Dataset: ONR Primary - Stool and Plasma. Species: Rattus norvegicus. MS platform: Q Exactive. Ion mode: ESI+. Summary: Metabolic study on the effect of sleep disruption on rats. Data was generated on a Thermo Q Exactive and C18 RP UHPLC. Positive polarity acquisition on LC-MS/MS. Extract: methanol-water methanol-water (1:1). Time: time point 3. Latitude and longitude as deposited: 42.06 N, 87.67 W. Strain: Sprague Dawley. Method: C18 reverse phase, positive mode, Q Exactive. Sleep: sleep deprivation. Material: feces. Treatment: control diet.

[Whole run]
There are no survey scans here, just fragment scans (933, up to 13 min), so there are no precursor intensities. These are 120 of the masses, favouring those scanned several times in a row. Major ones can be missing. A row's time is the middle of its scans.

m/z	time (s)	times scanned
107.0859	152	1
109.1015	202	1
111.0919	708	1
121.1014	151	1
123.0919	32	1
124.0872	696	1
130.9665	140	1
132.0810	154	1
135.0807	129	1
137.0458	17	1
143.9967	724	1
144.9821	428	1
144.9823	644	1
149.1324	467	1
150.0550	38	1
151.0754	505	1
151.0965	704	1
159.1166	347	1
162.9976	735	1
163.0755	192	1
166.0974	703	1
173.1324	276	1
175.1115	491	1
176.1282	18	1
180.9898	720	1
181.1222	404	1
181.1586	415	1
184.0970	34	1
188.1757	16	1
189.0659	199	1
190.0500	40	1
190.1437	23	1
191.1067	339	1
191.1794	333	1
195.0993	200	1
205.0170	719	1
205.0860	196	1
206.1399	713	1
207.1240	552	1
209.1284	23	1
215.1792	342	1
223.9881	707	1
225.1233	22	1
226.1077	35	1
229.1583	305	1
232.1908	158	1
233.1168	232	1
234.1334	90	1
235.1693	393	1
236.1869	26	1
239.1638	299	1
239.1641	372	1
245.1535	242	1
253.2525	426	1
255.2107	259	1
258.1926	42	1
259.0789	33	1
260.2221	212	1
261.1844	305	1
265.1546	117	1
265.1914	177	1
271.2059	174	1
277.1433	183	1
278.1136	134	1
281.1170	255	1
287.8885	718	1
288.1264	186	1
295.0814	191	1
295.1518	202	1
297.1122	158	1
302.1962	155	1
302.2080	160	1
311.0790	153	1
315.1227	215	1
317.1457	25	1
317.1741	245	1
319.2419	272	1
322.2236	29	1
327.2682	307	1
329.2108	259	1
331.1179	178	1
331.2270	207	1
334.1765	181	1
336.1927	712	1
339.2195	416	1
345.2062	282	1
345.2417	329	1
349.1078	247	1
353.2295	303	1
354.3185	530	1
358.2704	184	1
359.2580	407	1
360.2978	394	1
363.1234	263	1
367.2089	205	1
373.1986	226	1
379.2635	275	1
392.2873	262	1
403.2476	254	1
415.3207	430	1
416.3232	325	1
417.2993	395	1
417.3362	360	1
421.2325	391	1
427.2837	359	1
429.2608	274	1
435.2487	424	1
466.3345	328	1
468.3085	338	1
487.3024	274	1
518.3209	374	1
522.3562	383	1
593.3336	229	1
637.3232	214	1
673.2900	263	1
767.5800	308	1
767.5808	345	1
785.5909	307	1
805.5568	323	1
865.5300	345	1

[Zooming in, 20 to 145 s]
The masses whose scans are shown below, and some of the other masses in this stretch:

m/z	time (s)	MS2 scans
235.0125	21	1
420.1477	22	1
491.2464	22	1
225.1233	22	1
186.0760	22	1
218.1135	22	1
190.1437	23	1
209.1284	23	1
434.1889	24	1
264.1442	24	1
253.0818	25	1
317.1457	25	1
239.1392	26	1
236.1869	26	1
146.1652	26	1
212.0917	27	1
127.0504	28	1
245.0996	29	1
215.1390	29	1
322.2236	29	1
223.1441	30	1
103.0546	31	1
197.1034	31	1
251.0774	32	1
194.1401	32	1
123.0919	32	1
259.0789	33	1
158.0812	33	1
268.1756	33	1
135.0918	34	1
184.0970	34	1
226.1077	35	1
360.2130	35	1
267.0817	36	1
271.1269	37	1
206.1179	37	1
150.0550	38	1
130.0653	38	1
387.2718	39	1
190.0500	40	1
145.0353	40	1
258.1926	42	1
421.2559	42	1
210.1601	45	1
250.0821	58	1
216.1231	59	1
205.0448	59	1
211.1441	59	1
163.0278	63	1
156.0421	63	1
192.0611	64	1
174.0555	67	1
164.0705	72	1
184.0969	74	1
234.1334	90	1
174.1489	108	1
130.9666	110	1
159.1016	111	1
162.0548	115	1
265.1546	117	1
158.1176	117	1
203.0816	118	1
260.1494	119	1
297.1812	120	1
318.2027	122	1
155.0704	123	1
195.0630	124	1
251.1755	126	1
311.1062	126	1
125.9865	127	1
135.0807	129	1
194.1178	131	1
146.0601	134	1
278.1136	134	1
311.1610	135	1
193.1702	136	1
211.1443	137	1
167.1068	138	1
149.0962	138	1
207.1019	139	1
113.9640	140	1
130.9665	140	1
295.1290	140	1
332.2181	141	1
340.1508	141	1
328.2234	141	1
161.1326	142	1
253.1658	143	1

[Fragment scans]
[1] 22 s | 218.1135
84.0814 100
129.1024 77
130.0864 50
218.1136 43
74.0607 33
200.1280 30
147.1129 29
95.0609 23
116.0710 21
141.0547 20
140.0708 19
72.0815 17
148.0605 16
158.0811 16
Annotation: Likely formula C8H15N3O4 ([M+H]+, ion C8H16N3O4+). (p = 0.90).
Peak assignments: 72.0815 C4H10N+; 74.0607 C3H8NO+; 84.0814 C5H10N+; 95.0609 C5H7N2+; 116.0710 C5H10NO2+; 129.1024 C6H13N2O+ loss of C2H3NO3; 130.0864 C6H12NO2+ loss of C2H4N2O2; 140.0708 C7H10NO2+ loss of CH6N2O2; 141.0547 C7H9O3+ loss of CH7N3O; 147.1129 C6H15N2O2+ loss of C2HNO2; 148.0605 C5H10NO4+ loss of C3H6N2; 158.0811 C7H12NO3+ loss of CH4N2O; 218.1136 C8H16N3O4+ precursor

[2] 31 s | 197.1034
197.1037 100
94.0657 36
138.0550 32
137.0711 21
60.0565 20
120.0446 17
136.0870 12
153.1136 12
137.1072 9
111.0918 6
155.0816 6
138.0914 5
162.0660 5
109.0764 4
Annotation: Ion formula probably C8H13N4O2+. (p = 0.75).
Peak assignments: 94.0657 C6H8N+; 109.0764 C6H9N2+ loss of C2H4N2O2; 111.0918 C6H11N2+ loss of C2H2N2O2; 120.0446 C7H6NO+ loss of CH7N3O; 136.0870 C7H10N3+ loss of CH3NO2; 137.0711 C7H9N2O+ loss of CH4N2O; 138.0550 C7H8NO2+ loss of CH5N3; 153.1136 C7H13N4+ loss of CO2; 155.0816 C7H11N2O2+ loss of CH2N2; 162.0660 C8H8N3O+ loss of H2O + NH3; 197.1037 C8H13N4O2+ precursor

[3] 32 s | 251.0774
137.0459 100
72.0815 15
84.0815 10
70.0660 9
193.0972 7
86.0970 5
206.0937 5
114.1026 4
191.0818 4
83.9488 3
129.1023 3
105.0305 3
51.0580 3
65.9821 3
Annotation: Ion formula C10H11N4O4+; adduct and structure open. (p = 0.91).
Peak assignments: 70.0660 C4H8N+; 137.0459 C5H5N4O+

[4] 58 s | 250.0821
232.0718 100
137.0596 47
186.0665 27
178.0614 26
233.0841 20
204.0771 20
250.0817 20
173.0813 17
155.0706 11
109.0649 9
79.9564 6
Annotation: Ion formula C11H12N3O4+; adduct and structure open. (p = 0.99).
Peak assignments: 109.0649 C7H9O+; 137.0596 C8H9O2+; 155.0706 C8H11O3+ loss of C3HN3O; 178.0614 C8H8N3O2+ loss of C3H4O2; 186.0665 C10H8N3O+ loss of CH2O2 + H2O; 204.0771 C10H10N3O2+ loss of CH2O2; 232.0718 C11H10N3O3+ loss of H2O; 250.0817 C11H12N3O4+ precursor

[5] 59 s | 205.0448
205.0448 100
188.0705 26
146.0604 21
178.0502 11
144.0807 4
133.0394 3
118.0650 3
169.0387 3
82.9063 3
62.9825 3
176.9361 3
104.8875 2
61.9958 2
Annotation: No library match. No formula scored well. Small ions: 118.0650 C8H8N+.

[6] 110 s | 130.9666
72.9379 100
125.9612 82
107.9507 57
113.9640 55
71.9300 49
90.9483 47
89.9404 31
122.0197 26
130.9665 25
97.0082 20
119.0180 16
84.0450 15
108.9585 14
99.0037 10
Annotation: Likely inorganic or metal-containing ion. (p = 0.80)

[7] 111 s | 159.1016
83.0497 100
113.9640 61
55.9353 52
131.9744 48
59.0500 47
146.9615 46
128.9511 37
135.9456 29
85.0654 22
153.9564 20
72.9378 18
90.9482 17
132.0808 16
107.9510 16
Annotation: Ion formula probably C8H15O3+. Some main peaks are unassigned, so the spectrum may be mixed.

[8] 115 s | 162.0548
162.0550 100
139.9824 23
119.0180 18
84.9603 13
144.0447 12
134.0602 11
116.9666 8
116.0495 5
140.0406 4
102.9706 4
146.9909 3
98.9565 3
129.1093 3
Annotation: Ion formula probably C9H8NO2+.

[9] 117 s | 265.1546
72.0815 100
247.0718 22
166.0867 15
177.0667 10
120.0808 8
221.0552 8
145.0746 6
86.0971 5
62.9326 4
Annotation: [M+H]+ of C14H20N2O3; a weak lead is Valylphenylalanine, CC(C)C(N)C(=O)NC(Cc1ccccc1)C(=O)O or something close to it. (p = 0.51). Likely class: Carboxylic acids and derivatives.
Peak assignments: 72.0815 C4H10N+; 86.0971 C5H12N+; 120.0808 C8H10N+; 166.0867 C9H12NO2+ loss of C5H9NO; 177.0667 C9H9N2O2+ loss of C5H12O

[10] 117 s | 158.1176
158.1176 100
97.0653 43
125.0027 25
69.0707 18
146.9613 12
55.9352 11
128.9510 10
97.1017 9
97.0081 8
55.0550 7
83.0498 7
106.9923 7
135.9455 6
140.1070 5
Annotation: Likely formula C8H15NO2 ([M+H]+, ion C8H16NO2+). A better scan would help confirm this. (p = 0.78).
Peak assignments: 55.0550 C4H7+; 69.0707 C5H9+ loss of C3H7NO2; 83.0498 C5H7O+ loss of C3H9NO; 97.0653 C6H9O+ loss of C2H7NO; 97.1017 C7H13+ loss of CH3NO2; 140.1070 C8H14NO+ loss of H2O; 158.1176 C8H16NO2+ precursor

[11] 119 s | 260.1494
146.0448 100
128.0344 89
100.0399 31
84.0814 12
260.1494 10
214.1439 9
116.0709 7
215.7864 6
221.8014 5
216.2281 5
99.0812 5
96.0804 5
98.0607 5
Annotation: Likely formula C12H21NO5 ([M+H]+, ion C12H22NO5+). (p = 0.89). Likely class: Carboxylic acids and derivatives.
Peak assignments: 84.0814 C5H10N+; 96.0804 C6H10N+; 98.0607 C5H8NO+; 99.0812 C6H11O+; 100.0399 C4H6NO2+; 116.0709 C5H10NO2+; 128.0344 C5H6NO3+; 146.0448 C5H8NO4+; 214.1439 C11H20NO3+ loss of CH2O2; 260.1494 C12H22NO5+ precursor

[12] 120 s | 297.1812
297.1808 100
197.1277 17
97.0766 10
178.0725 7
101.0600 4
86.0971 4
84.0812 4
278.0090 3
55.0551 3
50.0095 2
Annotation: Ion formula probably C15H25N2O4+. A better scan would help confirm this.

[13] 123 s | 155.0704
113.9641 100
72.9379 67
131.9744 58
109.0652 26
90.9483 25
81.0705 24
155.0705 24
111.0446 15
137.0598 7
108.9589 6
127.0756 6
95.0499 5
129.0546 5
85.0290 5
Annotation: Ion formula C8H11O3+; adduct and structure open. Some main peaks are unassigned, so the spectrum may be mixed.

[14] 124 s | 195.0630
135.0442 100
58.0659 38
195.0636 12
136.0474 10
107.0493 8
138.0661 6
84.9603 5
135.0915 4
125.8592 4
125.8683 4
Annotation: Ion formula probably C8H12NaO4+. This ion alone may not settle the call. (p = 0.73).
Peak assignments: 107.0493 C7H7O+; 135.0442 C8H7O2+; 195.0636 C8H12NaO4+ precursor

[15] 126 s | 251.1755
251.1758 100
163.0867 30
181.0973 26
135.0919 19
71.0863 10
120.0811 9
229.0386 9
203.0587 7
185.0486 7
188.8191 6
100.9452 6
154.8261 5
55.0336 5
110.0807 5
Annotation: Likely formula C14H22N2O2 ([M+H]+, ion C14H23N2O2+). (p = 0.80).
Peak assignments: 71.0863 C5H11+; 120.0811 C8H10N+; 135.0919 C8H11N2+; 163.0867 C9H11N2O+ loss of C5H12O; 181.0973 C9H13N2O2+ loss of C5H10; 251.1758 C14H23N2O2+ precursor

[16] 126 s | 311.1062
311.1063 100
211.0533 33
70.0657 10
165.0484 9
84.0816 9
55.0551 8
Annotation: Ion formula probably C14H19N2O4S+. (p = 0.59).
Peak assignments: 55.0551 C4H7+; 70.0657 C4H8N+; 84.0816 C5H10N+; 165.0484 C8H9N2S+; 211.0533 C9H11N2O2S+; 311.1063 C14H19N2O4S+ precursor

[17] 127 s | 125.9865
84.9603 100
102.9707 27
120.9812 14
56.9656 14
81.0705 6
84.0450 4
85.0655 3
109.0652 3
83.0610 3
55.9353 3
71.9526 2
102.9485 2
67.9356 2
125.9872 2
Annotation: Reads as calcium adduct ion (CaC3H4NO2+). (p = 0.65)

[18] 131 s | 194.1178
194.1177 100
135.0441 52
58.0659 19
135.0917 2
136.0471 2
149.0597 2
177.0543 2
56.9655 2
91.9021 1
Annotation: Ion formula probably C11H16NO2+. (p = 0.66).
Possible structures for C11H16NO2 [M]+ (probability): (3-carboxyphenyl)methyl-trimethylazanium, C[N+](C)(C)Cc1cccc(C(=O)O)c1: 47%; (4-carboxyphenyl)methyl-trimethylazanium, C[N+](C)(C)Cc1ccc(C(=O)O)cc1: 5%; none of these: 48%
Peak assignments: 58.0659 C3H8N+; 135.0441 C8H7O2+ loss of C3H9N; 194.1177 C11H16NO2+ precursor

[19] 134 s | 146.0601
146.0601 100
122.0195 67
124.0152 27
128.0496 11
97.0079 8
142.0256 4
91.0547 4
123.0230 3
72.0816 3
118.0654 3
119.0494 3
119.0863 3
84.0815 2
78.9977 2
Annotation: Ion formula C9H8NO+; adduct and structure open.

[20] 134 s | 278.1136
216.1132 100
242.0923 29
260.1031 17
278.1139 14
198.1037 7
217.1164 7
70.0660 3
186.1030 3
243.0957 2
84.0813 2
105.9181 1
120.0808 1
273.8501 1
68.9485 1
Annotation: Likely formula C13H15N3O4 ([M+H]+, ion C13H16N3O4+). (p = 0.72).
Peak assignments: 198.1037 C12H12N3+ loss of CH4O4; 216.1132 C12H14N3O+ loss of CH2O3; 242.0923 C13H12N3O2+ loss of 2 H2O; 260.1031 C13H14N3O3+ loss of H2O; 278.1139 C13H16N3O4+ precursor

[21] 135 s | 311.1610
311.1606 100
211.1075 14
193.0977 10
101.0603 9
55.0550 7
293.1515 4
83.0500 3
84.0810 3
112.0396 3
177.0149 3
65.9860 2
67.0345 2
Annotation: Ion formula probably C15H23N2O5+. (p = 0.68).
Possible structures for C15H22N2O5 [M+H]+ (probability): 5-[[3-(4-carboxybutoxy)-2-pyridinyl]amino]pentanoic acid, O=C(O)CCCCNc1ncccc1OCCCCC(=O)O: 31%; O=C(O)CCCCN(CCCCC(=O)O)c1ncccc1O (in silico): 3%; none of these: 66%
Peak assignments: 55.0550 C4H7+; 83.0500 C5H7O+; 84.0810 C5H10N+; 101.0603 C5H9O2+; 112.0396 C5H6NO2+; 193.0977 C10H13N2O2+; 211.1075 C10H15N2O3+; 311.1606 C15H23N2O5+ precursor

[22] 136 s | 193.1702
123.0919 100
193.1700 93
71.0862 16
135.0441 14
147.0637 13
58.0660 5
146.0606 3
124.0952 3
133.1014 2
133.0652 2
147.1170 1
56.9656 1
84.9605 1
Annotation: Ion formula probably C12H21N2+. (p = 0.88).
Peak assignments: 58.0660 C3H8N+; 71.0862 C5H11+; 123.0919 C7H11N2+ loss of C5H10; 193.1700 C12H21N2+ precursor

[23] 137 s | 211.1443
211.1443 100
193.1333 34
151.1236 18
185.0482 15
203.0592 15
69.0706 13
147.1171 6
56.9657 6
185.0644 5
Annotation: Likely formula C11H18N2O2 ([M+H]+, ion C11H19N2O2+). (p = 0.88).
Peak assignments: 69.0706 C5H9+; 151.1236 C9H15N2+ loss of C2H4O2; 193.1333 C11H17N2O+ loss of H2O; 211.1443 C11H19N2O2+ precursor

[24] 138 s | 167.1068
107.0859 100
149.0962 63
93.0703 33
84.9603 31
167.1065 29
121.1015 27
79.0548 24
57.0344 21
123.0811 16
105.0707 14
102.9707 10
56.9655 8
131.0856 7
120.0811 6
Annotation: Ion formula C10H15O2+; adduct and structure open. (p = 1.00).
Peak assignments: 57.0344 C3H5O+; 79.0548 C6H7+ loss of C4H8O2; 93.0703 C7H9+ loss of C3H6O2; 105.0707 C8H9+ loss of C2H6O2; 107.0859 C8H11+ loss of C2H4O2; 121.1015 C9H13+ loss of CH2O2; 123.0811 C8H11O+ loss of C2H4O; 131.0856 C10H11+ loss of 2 H2O; 149.0962 C10H13O+ loss of H2O; 167.1065 C10H15O2+ precursor

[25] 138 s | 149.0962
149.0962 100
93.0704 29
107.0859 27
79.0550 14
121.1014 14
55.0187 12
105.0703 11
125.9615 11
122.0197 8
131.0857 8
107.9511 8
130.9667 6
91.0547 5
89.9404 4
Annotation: Ion formula C10H13O+; adduct and structure open. (p = 1.00).
Possible structures for C10H14O2 [M+H-H2O]+ (probability): 4-cyclohexa-1,5-dien-1-ylbutanoic acid, O=C(O)CCCC1=CCCC=C1: 4%; none of these: 96%
Peak assignments: 55.0187 C3H3O+ loss of C7H10; 79.0550 C6H7+ loss of C4H6O; 91.0547 C7H7+ loss of C3H6O; 93.0704 C7H9+ loss of C3H4O; 105.0703 C8H9+ loss of C2H4O; 107.0859 C8H11+ loss of C2H2O; 121.1014 C9H13+ loss of CO; 131.0857 C10H11+ loss of H2O; 149.0962 C10H13O+ precursor

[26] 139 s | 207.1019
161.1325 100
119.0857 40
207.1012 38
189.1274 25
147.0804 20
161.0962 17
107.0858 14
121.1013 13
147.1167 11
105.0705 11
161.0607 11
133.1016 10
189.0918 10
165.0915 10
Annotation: Ion formula C12H15O3+; adduct and structure open. (p = 0.99).
Peak assignments: 105.0705 C8H9+; 107.0858 C8H11+; 119.0857 C9H11+ loss of C3H4O3; 121.1013 C9H13+ loss of C3H2O3; 133.1016 C10H13+ loss of C2H2O3; 147.0804 C10H11O+ loss of C2H4O2; 161.0607 C10H9O2+ loss of C2H6O; 161.0962 C11H13O+ loss of CH2O2; 165.0915 C10H13O2+ loss of C2H2O; 189.0918 C12H13O2+ loss of H2O; 207.1012 C12H15O3+ precursor

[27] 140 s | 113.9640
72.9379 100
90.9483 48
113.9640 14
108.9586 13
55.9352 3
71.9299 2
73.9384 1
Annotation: Reads as iron adduct ion (FeC2H4NO+). (p = 0.97)

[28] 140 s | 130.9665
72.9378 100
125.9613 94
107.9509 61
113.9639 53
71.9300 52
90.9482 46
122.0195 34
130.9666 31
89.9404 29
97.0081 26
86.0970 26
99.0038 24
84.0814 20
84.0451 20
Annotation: Reads as iron adduct ion (FeC2H5NO2+). (p = 0.97)

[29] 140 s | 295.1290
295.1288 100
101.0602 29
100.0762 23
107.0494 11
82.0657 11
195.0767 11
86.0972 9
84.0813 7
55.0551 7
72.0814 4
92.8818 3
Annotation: Ion formula probably C14H19N2O5+. (p = 0.69).
Peak assignments: 55.0551 C4H7+; 72.0814 C4H10N+; 82.0657 C5H8N+; 84.0813 C5H10N+; 86.0972 C5H12N+; 100.0762 C5H10NO+; 101.0602 C5H9O2+; 107.0494 C7H7O+; 195.0767 C9H11N2O3+; 295.1288 C14H19N2O5+ precursor

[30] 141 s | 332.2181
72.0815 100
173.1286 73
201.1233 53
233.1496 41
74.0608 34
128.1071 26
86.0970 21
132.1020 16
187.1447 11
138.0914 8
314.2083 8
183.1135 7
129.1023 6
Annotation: Likely formula C15H29N3O5 ([M+H]+, ion C15H30N3O5+). (p = 1.00). Likely class: Polypeptides.
Possible structures for C15H29N3O5 [M+H]+ (probability): Val-Thr-Leu, CC(C)CC(NC(=O)C(NC(=O)C(N)C(C)C)C(C)O)C(=O)O: 16%; Val-Thr-Ile, CCC(C)C(NC(=O)C(NC(=O)C(N)C(C)C)C(C)O)C(=O)O: 6%; none of these: 78%
Peak assignments: 72.0815 C4H10N+; 74.0608 C3H8NO+; 86.0970 C5H12N+; 128.1071 C7H14NO+; 129.1023 C6H13N2O+; 132.1020 C6H14NO2+; 138.0914 C8H12NO+; 173.1286 C8H17N2O2+; 183.1135 C9H15N2O2+; 187.1447 C9H19N2O2+; 201.1233 C9H17N2O3+; 233.1496 C10H21N2O4+ loss of C5H9NO; 314.2083 C15H28N3O4+ loss of H2O

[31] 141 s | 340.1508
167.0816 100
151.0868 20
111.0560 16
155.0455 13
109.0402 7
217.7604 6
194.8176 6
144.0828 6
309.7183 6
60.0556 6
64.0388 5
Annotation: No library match. Ranked ion formulas (unconfirmed): C15H22N3O6+, score 0.11. Small ions: 167.0816 C8H11N2O2+, 155.0455 C6H7N2O3+, 151.0868 C8H11N2O+, 111.0560 C5H7N2O+, 109.0402 C5H5N2O+.

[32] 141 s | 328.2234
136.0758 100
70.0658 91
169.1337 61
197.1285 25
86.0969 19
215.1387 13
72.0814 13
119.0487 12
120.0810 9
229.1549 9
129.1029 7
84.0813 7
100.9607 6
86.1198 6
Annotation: Likely formula C16H29N3O4 ([M+H]+, ion C16H30N3O4+). (p = 0.97).
Possible structures for C16H29N3O4 [M+H]+ (probability): Pro-Val-Ile, CCC(C)C(NC(=O)C(NC(=O)C1CCCN1)C(C)C)C(=O)O: 8%; Diprotin B, CC(C)CC(NC(=O)C1CCCN1C(=O)C(N)C(C)C)C(=O)O: 5%; none of these: 87%
Peak assignments: 70.0658 C4H8N+; 72.0814 C4H10N+; 84.0813 C5H10N+; 86.0969 C5H12N+; 119.0487 C8H7O+; 120.0810 C8H10N+; 129.1029 C6H13N2O+; 136.0758 C8H10NO+; 169.1337 C9H17N2O+; 197.1285 C10H17N2O2+; 215.1387 C10H19N2O3+; 229.1549 C11H21N2O3+ loss of C5H9NO

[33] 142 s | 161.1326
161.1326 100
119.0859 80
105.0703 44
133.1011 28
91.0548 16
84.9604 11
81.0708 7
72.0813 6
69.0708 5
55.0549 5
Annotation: Ion formula C12H17+; adduct and structure open. (p = 1.00).
Peak assignments: 55.0549 C4H7+; 69.0708 C5H9+ loss of C7H8; 81.0708 C6H9+ loss of C6H8; 91.0548 C7H7+ loss of C5H10; 105.0703 C8H9+ loss of C4H8; 119.0859 C9H11+ loss of C3H6; 133.1011 C10H13+ loss of C2H4; 161.1326 C12H17+ precursor

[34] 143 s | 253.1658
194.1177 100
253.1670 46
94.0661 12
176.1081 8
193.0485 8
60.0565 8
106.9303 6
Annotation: Ion formula probably C12H21N4O2+. (p = 0.62).
Peak assignments: 94.0661 C6H8N+; 176.1081 C11H14NO+ loss of CH7N3O; 194.1177 C11H16NO2+ loss of CH5N3; 253.1670 C12H21N4O2+ precursor

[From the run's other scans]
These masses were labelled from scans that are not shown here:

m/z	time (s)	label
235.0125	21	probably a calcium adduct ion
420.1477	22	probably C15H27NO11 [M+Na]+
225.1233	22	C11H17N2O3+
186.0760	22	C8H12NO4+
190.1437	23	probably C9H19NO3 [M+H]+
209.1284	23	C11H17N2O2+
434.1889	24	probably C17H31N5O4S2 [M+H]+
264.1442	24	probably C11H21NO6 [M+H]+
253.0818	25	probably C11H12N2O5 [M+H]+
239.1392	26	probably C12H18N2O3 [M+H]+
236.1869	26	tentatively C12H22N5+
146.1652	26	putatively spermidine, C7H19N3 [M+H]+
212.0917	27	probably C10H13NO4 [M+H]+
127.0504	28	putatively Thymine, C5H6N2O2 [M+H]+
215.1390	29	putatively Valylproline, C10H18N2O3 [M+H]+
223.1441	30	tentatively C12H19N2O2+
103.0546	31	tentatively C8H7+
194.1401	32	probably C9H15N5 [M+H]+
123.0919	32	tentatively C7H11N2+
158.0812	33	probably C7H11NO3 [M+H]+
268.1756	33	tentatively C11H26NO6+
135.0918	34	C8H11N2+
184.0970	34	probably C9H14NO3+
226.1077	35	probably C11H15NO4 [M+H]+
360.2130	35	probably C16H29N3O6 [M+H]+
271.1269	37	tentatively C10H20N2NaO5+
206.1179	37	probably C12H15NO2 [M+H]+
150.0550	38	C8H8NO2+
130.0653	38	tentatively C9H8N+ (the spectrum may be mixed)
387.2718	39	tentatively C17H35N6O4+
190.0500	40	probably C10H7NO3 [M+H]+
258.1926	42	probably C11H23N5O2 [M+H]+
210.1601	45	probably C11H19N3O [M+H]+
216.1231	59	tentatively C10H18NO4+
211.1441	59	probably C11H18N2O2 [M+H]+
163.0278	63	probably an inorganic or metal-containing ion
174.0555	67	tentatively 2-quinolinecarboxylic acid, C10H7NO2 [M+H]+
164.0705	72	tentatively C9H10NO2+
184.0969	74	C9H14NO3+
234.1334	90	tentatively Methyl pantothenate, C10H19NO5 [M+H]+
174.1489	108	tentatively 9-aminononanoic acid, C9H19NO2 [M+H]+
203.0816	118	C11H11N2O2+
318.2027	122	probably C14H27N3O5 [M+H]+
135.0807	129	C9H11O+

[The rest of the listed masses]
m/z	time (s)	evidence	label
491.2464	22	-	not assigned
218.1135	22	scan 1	probably C8H15N3O4 [M+H]+
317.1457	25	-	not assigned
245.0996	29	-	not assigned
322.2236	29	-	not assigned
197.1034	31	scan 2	tentatively C8H13N4O2+
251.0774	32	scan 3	C10H11N4O4+
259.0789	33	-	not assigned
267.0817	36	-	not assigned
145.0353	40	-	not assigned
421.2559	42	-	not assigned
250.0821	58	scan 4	C11H12N3O4+
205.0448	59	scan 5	not assigned
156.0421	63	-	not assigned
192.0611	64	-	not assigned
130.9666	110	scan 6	probably an inorganic or metal-containing ion
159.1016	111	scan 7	tentatively C8H15O3+ (the spectrum may be mixed)
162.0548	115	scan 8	tentatively C9H8NO2+
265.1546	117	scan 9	tentatively Valylphenylalanine or an isomer, C14H20N2O3 [M+H]+
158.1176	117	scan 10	probably C8H15NO2 [M+H]+
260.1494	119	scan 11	probably C12H21NO5 [M+H]+
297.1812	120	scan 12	tentatively C15H25N2O4+
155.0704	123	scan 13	probably C8H11O3+ (the spectrum may be mixed)
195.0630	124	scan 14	tentatively C8H12NaO4+
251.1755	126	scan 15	probably C14H22N2O2 [M+H]+
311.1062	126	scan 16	tentatively C14H19N2O4S+
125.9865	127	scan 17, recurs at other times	probably a calcium adduct ion (perhaps background, or a peak's tail)
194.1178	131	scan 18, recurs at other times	tentatively C11H16NO2+ (perhaps background, or a peak's tail)
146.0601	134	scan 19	probably C9H8NO+
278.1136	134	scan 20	probably C13H15N3O4 [M+H]+
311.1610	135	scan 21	tentatively C15H23N2O5+
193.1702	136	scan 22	tentatively C12H21N2+
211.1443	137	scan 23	probably C11H18N2O2 [M+H]+
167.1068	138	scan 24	C10H15O2+
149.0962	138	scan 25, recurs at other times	C10H13O+ (perhaps background, or a peak's tail)
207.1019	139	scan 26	C12H15O3+
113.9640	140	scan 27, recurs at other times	probably an iron adduct ion (perhaps background, or a peak's tail)
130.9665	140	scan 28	probably an iron adduct ion
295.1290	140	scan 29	tentatively C14H19N2O5+
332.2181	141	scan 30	probably C15H29N3O5 [M+H]+
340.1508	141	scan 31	not assigned
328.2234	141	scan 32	probably C16H29N3O4 [M+H]+
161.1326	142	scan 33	C12H17+
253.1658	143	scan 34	tentatively C12H21N4O2+